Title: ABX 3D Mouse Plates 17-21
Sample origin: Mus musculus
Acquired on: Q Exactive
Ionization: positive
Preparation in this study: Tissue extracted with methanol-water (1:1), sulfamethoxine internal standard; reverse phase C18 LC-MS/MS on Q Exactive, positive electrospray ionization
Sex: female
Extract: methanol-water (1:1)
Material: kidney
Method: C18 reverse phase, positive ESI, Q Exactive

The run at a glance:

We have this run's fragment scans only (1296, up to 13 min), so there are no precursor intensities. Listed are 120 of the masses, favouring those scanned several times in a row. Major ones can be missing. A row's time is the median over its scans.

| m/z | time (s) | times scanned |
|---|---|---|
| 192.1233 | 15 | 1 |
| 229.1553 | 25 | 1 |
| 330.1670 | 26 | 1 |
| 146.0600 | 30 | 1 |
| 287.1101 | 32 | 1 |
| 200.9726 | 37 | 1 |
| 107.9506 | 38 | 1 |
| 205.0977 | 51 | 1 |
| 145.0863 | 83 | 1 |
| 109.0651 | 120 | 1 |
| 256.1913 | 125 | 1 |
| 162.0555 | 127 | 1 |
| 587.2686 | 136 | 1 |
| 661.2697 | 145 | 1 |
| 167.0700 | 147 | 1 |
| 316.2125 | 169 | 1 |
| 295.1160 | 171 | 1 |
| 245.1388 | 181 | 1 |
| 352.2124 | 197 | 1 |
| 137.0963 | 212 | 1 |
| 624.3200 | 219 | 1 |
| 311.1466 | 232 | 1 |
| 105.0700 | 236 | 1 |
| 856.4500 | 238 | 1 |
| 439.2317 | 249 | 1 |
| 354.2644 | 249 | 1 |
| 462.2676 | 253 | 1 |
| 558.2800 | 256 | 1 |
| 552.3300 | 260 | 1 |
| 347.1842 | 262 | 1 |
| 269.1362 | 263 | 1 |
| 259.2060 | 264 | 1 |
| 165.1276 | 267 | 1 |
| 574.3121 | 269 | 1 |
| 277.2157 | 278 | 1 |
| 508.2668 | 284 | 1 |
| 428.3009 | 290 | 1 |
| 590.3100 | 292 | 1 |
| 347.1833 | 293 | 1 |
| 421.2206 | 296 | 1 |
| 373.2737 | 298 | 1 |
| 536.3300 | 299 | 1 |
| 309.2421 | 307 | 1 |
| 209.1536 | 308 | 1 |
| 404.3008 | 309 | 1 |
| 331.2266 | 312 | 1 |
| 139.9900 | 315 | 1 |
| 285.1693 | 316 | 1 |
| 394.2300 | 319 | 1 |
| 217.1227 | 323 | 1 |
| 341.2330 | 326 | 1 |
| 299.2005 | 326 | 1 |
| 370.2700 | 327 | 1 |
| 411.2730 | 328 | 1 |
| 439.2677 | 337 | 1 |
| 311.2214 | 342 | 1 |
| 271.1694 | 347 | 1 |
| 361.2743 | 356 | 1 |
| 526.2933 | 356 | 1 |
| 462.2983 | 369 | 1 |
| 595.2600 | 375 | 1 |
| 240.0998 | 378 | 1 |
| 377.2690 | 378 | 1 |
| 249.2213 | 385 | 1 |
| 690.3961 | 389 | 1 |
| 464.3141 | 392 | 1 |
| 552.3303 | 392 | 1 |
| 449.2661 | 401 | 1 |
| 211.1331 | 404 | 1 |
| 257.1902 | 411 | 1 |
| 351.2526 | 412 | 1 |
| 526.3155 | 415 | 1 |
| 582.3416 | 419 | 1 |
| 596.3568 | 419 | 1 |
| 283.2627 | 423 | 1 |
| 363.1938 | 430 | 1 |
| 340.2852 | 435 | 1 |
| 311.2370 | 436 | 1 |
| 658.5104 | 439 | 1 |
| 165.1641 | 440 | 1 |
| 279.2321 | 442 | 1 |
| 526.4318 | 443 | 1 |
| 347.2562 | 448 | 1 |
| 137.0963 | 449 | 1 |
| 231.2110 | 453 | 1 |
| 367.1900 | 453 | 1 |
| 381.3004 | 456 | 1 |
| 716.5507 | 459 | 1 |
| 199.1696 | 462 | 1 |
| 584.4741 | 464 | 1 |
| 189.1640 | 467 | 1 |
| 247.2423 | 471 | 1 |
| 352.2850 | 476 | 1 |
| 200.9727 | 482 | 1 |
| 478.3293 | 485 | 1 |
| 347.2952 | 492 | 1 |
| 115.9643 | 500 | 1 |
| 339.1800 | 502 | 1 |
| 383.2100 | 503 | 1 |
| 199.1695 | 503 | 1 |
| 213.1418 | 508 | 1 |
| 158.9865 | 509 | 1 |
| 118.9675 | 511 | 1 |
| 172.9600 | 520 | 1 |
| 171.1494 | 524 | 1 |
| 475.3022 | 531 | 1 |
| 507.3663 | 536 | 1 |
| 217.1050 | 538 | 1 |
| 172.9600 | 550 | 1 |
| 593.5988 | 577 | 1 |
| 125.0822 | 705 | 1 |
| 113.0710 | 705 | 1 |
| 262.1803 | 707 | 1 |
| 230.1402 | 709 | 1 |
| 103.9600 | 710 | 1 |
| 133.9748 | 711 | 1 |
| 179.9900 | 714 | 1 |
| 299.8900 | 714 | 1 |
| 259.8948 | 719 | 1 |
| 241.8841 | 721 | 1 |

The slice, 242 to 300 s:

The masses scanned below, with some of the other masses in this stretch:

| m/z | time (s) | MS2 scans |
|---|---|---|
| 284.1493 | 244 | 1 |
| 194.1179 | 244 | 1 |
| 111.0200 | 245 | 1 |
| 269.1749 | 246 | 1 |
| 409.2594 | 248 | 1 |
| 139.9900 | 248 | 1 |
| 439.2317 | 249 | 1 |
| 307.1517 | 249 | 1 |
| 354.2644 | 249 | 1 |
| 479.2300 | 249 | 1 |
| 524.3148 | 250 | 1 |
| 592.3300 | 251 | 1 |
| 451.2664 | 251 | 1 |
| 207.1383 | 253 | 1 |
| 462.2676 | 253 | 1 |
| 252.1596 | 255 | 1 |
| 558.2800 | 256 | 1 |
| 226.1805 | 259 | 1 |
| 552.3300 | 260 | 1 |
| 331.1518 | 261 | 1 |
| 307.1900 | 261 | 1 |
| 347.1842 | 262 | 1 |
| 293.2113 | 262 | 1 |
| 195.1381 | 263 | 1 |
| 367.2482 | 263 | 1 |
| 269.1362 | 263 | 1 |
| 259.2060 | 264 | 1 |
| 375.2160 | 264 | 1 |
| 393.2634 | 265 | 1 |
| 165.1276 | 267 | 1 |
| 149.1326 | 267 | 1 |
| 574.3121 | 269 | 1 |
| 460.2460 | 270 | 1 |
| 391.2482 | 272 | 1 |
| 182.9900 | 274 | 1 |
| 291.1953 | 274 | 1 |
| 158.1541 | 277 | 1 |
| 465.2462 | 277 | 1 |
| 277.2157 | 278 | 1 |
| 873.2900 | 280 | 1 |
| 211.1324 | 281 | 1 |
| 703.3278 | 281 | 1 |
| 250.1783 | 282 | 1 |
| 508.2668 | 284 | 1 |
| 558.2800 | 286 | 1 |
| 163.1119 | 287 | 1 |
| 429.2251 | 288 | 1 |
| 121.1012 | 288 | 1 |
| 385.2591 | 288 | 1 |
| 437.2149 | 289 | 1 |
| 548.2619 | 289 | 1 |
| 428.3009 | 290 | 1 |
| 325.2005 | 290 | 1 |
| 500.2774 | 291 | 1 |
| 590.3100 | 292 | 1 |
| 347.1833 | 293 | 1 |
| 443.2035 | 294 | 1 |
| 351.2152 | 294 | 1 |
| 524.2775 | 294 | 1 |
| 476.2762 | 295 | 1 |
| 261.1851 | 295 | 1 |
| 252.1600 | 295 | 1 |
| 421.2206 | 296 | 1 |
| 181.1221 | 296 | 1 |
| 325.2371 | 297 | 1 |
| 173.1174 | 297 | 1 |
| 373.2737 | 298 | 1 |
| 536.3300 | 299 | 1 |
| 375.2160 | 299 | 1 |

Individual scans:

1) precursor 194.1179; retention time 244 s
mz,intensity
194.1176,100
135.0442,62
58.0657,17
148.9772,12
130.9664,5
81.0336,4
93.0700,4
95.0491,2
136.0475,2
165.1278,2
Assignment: Ion formula C11H16NO2+; adduct and structure open. (p = 1.00).
Candidates for C11H16NO2 [M]+, with the chance of each:
(4-carboxyphenyl)methyl-trimethylazanium, C[N+](C)(C)Cc1ccc(C(=O)O)cc1: 21%
not listed: 79%

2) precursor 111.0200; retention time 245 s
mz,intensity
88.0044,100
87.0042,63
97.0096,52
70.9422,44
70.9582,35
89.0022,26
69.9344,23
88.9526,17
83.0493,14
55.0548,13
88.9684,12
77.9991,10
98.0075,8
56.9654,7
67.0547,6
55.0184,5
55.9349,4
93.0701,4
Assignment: Small ions: 55.0184 C3H3O+.

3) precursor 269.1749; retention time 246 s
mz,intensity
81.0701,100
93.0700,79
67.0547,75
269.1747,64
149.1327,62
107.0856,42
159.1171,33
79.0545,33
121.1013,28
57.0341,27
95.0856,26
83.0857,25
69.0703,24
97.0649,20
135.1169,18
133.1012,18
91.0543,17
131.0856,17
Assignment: Fragment formulas: 149.1327 C11H17+, 93.0700 C7H9+, 81.0701 C6H9+, 67.0547 C5H7+. Ion formula C15H25O4+; adduct and structure open. (p = 1.00)

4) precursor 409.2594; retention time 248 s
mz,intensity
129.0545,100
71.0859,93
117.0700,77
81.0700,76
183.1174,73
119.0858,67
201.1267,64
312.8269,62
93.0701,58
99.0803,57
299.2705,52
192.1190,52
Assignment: Ion formula C23H37O6+; adduct and structure open. (p = 0.96) Class: Fatty Acyls. A better scan would help confirm this.

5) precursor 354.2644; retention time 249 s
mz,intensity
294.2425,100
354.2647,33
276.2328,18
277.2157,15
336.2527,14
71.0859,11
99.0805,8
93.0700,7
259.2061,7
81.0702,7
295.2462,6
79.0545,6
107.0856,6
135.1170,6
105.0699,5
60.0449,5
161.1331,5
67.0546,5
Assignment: Fragments: 336.2527 C20H34NO3+, 294.2425 C18H32NO2+, 277.2157 C18H29O2+, 276.2328 C18H30NO+. Ion formula C20H36NO4+; adduct and structure open. (p = 1.00)

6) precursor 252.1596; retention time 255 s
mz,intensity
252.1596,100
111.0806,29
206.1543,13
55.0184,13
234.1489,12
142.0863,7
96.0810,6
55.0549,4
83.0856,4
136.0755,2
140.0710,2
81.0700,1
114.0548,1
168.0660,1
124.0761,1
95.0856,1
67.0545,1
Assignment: Assigned ions: 234.1489 C14H20NO2+, 206.1543 C13H20NO+, 111.0806 C7H11O+, 55.0184 C3H3O+. C14H22NO3+; most likely C14H21NO3 as [M+H]+. No structure assigned. (p = 0.82)

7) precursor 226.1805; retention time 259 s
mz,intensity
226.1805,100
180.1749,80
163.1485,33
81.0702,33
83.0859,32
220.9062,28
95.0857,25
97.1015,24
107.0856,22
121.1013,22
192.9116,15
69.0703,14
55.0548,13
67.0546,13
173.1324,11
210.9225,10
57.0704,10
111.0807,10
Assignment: Peaks explained: 180.1749 C12H22N+, 163.1485 C12H19+, 83.0859 C6H11+, 81.0702 C6H9+. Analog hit: FA 13:1;O2 | [M+H-H2O]+ | delta -0.9840 | +HN -O. (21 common, 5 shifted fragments) Ion formula C13H24NO2+. The formula is firmer than the structure.

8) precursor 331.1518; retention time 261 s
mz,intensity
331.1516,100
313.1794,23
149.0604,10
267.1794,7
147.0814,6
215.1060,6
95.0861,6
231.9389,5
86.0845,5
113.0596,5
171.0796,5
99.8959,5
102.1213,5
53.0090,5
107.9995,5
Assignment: Small ions: 113.0596 C6H9O2+, 95.0861 C7H11+.

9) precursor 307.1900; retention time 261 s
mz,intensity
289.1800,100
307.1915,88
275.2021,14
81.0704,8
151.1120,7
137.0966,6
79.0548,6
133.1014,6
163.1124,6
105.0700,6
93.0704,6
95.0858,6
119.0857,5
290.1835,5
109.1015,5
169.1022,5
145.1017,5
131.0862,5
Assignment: Fragments: 289.1800 C18H25O3+, 81.0704 C6H9+. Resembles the [M+H]+ spectrum of FA 18:3;O2 (m/z 311.2217); the precursor differs by -H4. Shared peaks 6, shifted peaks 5. Likely C18H26O4, observed as [M+H]+. The link is tentative.

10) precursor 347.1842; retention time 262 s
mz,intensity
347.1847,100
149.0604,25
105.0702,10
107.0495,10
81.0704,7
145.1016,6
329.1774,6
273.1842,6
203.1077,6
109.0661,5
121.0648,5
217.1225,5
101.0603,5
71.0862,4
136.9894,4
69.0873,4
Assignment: Precursor loses C2H2O3 to 273.1842. Ion formula probably C20H27O5+. A better scan would help confirm this. (p = 0.76)

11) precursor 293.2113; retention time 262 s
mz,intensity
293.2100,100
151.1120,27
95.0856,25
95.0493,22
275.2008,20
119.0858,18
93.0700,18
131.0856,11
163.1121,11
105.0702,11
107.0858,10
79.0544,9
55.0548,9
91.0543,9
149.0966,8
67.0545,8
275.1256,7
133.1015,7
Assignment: Fragments: 151.1120 C10H15O+, 95.0856 C7H11+, 95.0493 C6H7O+. Ion formula C18H29O3+; adduct and structure open. (p = 1.00)

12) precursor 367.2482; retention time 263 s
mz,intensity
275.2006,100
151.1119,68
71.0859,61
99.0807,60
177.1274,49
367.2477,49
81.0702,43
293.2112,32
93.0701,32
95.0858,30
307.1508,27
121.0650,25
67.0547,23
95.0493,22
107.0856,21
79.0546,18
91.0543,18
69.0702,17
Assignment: Fragment formulas: 275.2006 C18H27O2+, 151.1119 C10H15O+. C21H35O5+; most likely C21H34O5 as [M+H]+. No structure assigned. (p = 0.86)

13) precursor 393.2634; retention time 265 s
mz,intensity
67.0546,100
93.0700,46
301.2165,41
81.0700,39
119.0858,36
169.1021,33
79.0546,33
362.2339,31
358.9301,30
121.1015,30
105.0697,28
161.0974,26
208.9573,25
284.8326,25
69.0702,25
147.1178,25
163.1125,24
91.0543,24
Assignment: Peaks explained: 93.0700 C7H9+, 67.0546 C5H7+. Ion formula C23H37O5+; adduct and structure open. (p = 0.97) Class: Fatty Acyls.

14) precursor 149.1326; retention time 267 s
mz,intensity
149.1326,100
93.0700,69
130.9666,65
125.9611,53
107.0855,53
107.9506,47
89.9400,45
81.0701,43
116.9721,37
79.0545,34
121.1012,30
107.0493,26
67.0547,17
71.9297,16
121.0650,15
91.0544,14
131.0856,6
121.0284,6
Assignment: Precursor loses C2H4 to 121.1012, C3H6 to 107.0855, C4H8 to 93.0700, C5H8 to 81.0701. Ion formula C11H17+; adduct and structure open.

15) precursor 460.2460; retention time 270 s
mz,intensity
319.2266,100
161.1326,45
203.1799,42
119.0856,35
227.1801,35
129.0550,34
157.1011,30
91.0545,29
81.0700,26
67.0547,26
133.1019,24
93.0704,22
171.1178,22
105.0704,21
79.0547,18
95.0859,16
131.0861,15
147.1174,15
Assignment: Precursor loses C2H8NO4P to 319.2266. Ion formula probably C22H39NO7P+. (p = 0.87)

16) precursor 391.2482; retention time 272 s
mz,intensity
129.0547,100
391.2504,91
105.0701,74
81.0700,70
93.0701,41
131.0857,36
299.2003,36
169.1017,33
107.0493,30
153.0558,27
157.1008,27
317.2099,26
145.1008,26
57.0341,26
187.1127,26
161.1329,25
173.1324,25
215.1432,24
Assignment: Assigned ions: 129.0547 C6H9O3+, 105.0701 C8H9+. Ion formula C23H35O5+; adduct and structure open. (p = 0.98).
Candidates, with the chance of each:
CCCCCC(O)C=CC1=C(CC=CCCCC(=O)OC(CO)CO)C(=O)CC1 as [M+H-H2O]+: 6%
CCCCCC(O)C=CC1C2CC(OO2)C1CC=CCCCC(=O)OCC(O)CO as [M+H-2H2O]+: 4%
not listed: 90%

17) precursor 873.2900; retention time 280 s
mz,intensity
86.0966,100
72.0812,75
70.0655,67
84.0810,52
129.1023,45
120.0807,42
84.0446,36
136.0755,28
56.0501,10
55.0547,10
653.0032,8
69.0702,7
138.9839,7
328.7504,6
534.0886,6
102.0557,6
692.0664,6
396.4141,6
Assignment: Small ions: 129.1023 C6H13N2O+, 86.0966 C5H12N+, 84.0810 C5H10N+, 72.0812 C4H10N+, 70.0655 C4H8N+. Possible markers: 86.0966 (leucine or isoleucine immonium), 84.0810 (lysine or pipecolate immonium), 70.0655 (proline immonium).

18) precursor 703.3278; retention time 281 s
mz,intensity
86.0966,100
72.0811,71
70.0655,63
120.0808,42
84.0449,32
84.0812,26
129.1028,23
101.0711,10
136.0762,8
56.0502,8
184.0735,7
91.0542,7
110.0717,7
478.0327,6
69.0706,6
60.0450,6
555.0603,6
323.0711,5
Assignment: Small ions: 120.0808 C8H10N+, 86.0966 C5H12N+, 84.0449 C4H6NO+, 72.0811 C4H10N+, 70.0655 C4H8N+. Possible markers: 120.0808 (phenylalanine immonium), 84.0449 (glutamate or glutamine fragment), 70.0655 (proline immonium).

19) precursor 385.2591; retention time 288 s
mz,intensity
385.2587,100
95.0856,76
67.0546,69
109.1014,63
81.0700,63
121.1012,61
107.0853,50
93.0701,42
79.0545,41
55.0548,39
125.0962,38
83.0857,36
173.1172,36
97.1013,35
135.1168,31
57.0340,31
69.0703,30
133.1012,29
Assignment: Fragments: 95.0856 C7H11+, 67.0546 C5H7+. Ion formula C21H37O6+; adduct and structure open. (p = 0.99)

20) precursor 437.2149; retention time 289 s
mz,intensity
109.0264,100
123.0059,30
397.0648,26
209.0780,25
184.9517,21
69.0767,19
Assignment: Ranked ion formulas (unconfirmed): C21H34NaO8+, score 0.16.

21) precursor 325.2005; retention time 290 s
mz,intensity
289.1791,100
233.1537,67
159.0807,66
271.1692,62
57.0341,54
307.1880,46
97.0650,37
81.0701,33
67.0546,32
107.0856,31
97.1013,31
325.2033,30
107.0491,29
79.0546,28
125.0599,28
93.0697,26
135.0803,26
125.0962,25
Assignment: Ion formula C18H29O5+; adduct and structure open. Another ion of the same compound would help confirm this. (p = 0.91)

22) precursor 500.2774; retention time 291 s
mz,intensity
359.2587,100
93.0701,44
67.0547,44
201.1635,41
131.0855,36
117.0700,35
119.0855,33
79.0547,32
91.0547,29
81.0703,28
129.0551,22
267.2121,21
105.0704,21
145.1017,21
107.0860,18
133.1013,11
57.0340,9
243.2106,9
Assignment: Assigned ions: 359.2587 C23H35O3+, 93.0701 C7H9+. LPE 20:5, C25H42NO7P, [M+H]+; lysophosphatidylethanolamine by its class-specific fragments.

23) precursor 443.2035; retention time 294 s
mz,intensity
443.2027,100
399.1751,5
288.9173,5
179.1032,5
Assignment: Ion formula probably C23H32NaO7+. A better scan would help confirm this.

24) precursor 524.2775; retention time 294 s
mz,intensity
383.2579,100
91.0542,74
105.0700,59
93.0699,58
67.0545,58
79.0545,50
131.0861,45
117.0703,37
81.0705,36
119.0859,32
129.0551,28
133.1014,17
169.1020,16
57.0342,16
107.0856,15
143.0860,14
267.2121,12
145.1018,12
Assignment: Precursor loses C2H8NO4P to 383.2579. Ranked ion formulas (unconfirmed): C27H43NO7P+, score 0.69. If right, neutral C27H42NO7P, [M+H]+. Assuming C27H43NO7P+: assigned product ions: 383.2579 C25H35O3+, 91.0542 C7H7+. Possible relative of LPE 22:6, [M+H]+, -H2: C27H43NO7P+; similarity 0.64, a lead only.

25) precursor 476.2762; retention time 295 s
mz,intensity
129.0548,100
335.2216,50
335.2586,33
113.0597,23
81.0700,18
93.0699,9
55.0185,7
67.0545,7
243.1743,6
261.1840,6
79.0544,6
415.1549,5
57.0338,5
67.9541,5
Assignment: Fragments: 335.2216 C20H31O4+, 129.0548 C6H9O3+. lysophosphatidylethanolamine; LPE 18:3; C23H42NO7P; [M+H]+.

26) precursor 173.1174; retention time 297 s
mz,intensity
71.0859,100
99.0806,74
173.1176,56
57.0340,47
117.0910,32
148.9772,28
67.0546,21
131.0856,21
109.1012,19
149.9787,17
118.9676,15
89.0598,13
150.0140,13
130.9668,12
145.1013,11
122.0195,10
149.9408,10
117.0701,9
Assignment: Ion formula C9H17O3+; adduct and structure open. (p = 1.00).
Candidates, with the chance of each:
[(2R)-2,3-dihydroxypropyl] hexanoate, CCCCCC(=O)OCC(O)CO as [M+H-H2O]+: 28%
oxiran-2-ylmethyl hexanoate, CCCCCC(=O)OCC1CO1 as [M+H]+: 7%
not listed: 65%

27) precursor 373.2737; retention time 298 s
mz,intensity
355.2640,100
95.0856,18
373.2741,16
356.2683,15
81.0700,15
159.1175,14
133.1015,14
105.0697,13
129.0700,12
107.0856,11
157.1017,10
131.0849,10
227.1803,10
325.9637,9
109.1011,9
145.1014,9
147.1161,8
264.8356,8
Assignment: Assigned ions: 355.2640 C24H35O2+, 95.0856 C7H11+. Ion formula C24H37O3+; adduct and structure open. (p = 0.99)

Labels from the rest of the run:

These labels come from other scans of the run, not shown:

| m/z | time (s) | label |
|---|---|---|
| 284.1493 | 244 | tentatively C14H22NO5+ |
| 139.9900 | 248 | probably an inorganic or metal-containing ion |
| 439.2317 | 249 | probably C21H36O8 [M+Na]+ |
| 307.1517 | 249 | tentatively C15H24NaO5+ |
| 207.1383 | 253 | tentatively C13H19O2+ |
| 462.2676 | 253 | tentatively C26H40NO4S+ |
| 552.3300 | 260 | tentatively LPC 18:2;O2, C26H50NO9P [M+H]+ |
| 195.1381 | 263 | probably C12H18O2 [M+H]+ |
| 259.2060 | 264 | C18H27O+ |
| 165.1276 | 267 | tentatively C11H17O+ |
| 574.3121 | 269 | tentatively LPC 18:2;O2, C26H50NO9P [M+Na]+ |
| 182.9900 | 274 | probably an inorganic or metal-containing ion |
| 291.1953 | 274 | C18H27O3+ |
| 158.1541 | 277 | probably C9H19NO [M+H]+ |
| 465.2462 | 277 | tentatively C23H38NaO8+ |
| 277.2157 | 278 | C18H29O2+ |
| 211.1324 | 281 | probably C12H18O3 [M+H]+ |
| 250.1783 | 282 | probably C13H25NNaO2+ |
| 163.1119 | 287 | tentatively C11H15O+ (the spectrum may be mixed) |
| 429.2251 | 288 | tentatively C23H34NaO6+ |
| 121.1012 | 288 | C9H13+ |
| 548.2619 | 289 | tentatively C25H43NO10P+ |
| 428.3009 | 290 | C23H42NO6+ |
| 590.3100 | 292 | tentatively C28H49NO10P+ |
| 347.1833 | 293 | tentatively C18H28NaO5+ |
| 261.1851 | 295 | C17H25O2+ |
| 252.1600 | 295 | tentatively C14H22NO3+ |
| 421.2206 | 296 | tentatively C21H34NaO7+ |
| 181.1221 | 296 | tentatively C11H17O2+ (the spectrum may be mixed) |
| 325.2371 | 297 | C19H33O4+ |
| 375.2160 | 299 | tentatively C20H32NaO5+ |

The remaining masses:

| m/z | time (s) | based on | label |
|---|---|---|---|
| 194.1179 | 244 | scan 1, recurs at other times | C11H16NO2+ (perhaps background, or a peak's tail) |
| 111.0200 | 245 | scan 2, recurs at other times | unlabelled (perhaps background, or a peak's tail) |
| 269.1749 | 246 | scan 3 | C15H25O4+ |
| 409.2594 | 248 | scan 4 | probably C23H37O6+ |
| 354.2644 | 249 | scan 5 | C20H36NO4+ |
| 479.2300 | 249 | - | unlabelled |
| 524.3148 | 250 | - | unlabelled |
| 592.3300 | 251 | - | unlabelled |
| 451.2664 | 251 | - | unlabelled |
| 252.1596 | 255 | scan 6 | probably C14H21NO3 [M+H]+ |
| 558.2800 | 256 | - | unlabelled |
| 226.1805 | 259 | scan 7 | C13H24NO2+ |
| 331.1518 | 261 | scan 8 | unlabelled |
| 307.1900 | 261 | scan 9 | probably C18H26O4 [M+H]+ |
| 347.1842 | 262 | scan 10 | tentatively C20H27O5+ |
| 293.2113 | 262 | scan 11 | C18H29O3+ |
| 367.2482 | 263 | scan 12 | probably C21H34O5 [M+H]+ |
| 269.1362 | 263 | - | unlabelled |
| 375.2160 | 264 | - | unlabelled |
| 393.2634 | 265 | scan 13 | C23H37O5+ |
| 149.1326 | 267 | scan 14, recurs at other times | probably C11H17+ (perhaps background, or a peak's tail) |
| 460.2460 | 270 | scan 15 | tentatively C22H39NO7P+ |
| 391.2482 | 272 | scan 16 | C23H35O5+ |
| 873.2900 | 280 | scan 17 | unlabelled |
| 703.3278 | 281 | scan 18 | unlabelled |
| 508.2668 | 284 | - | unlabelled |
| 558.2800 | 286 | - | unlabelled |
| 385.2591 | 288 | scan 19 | C21H37O6+ |
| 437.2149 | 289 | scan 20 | unlabelled |
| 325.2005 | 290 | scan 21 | probably C18H29O5+ |
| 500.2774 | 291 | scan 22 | LPE 20:5, C25H42NO7P [M+H]+ |
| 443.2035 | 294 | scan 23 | tentatively C23H32NaO7+ |
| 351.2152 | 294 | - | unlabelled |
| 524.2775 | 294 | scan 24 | unlabelled |
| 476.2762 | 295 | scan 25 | LPE 18:3, C23H42NO7P [M+H]+ |
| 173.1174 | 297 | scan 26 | C9H17O3+ |
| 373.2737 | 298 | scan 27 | C24H37O3+ |
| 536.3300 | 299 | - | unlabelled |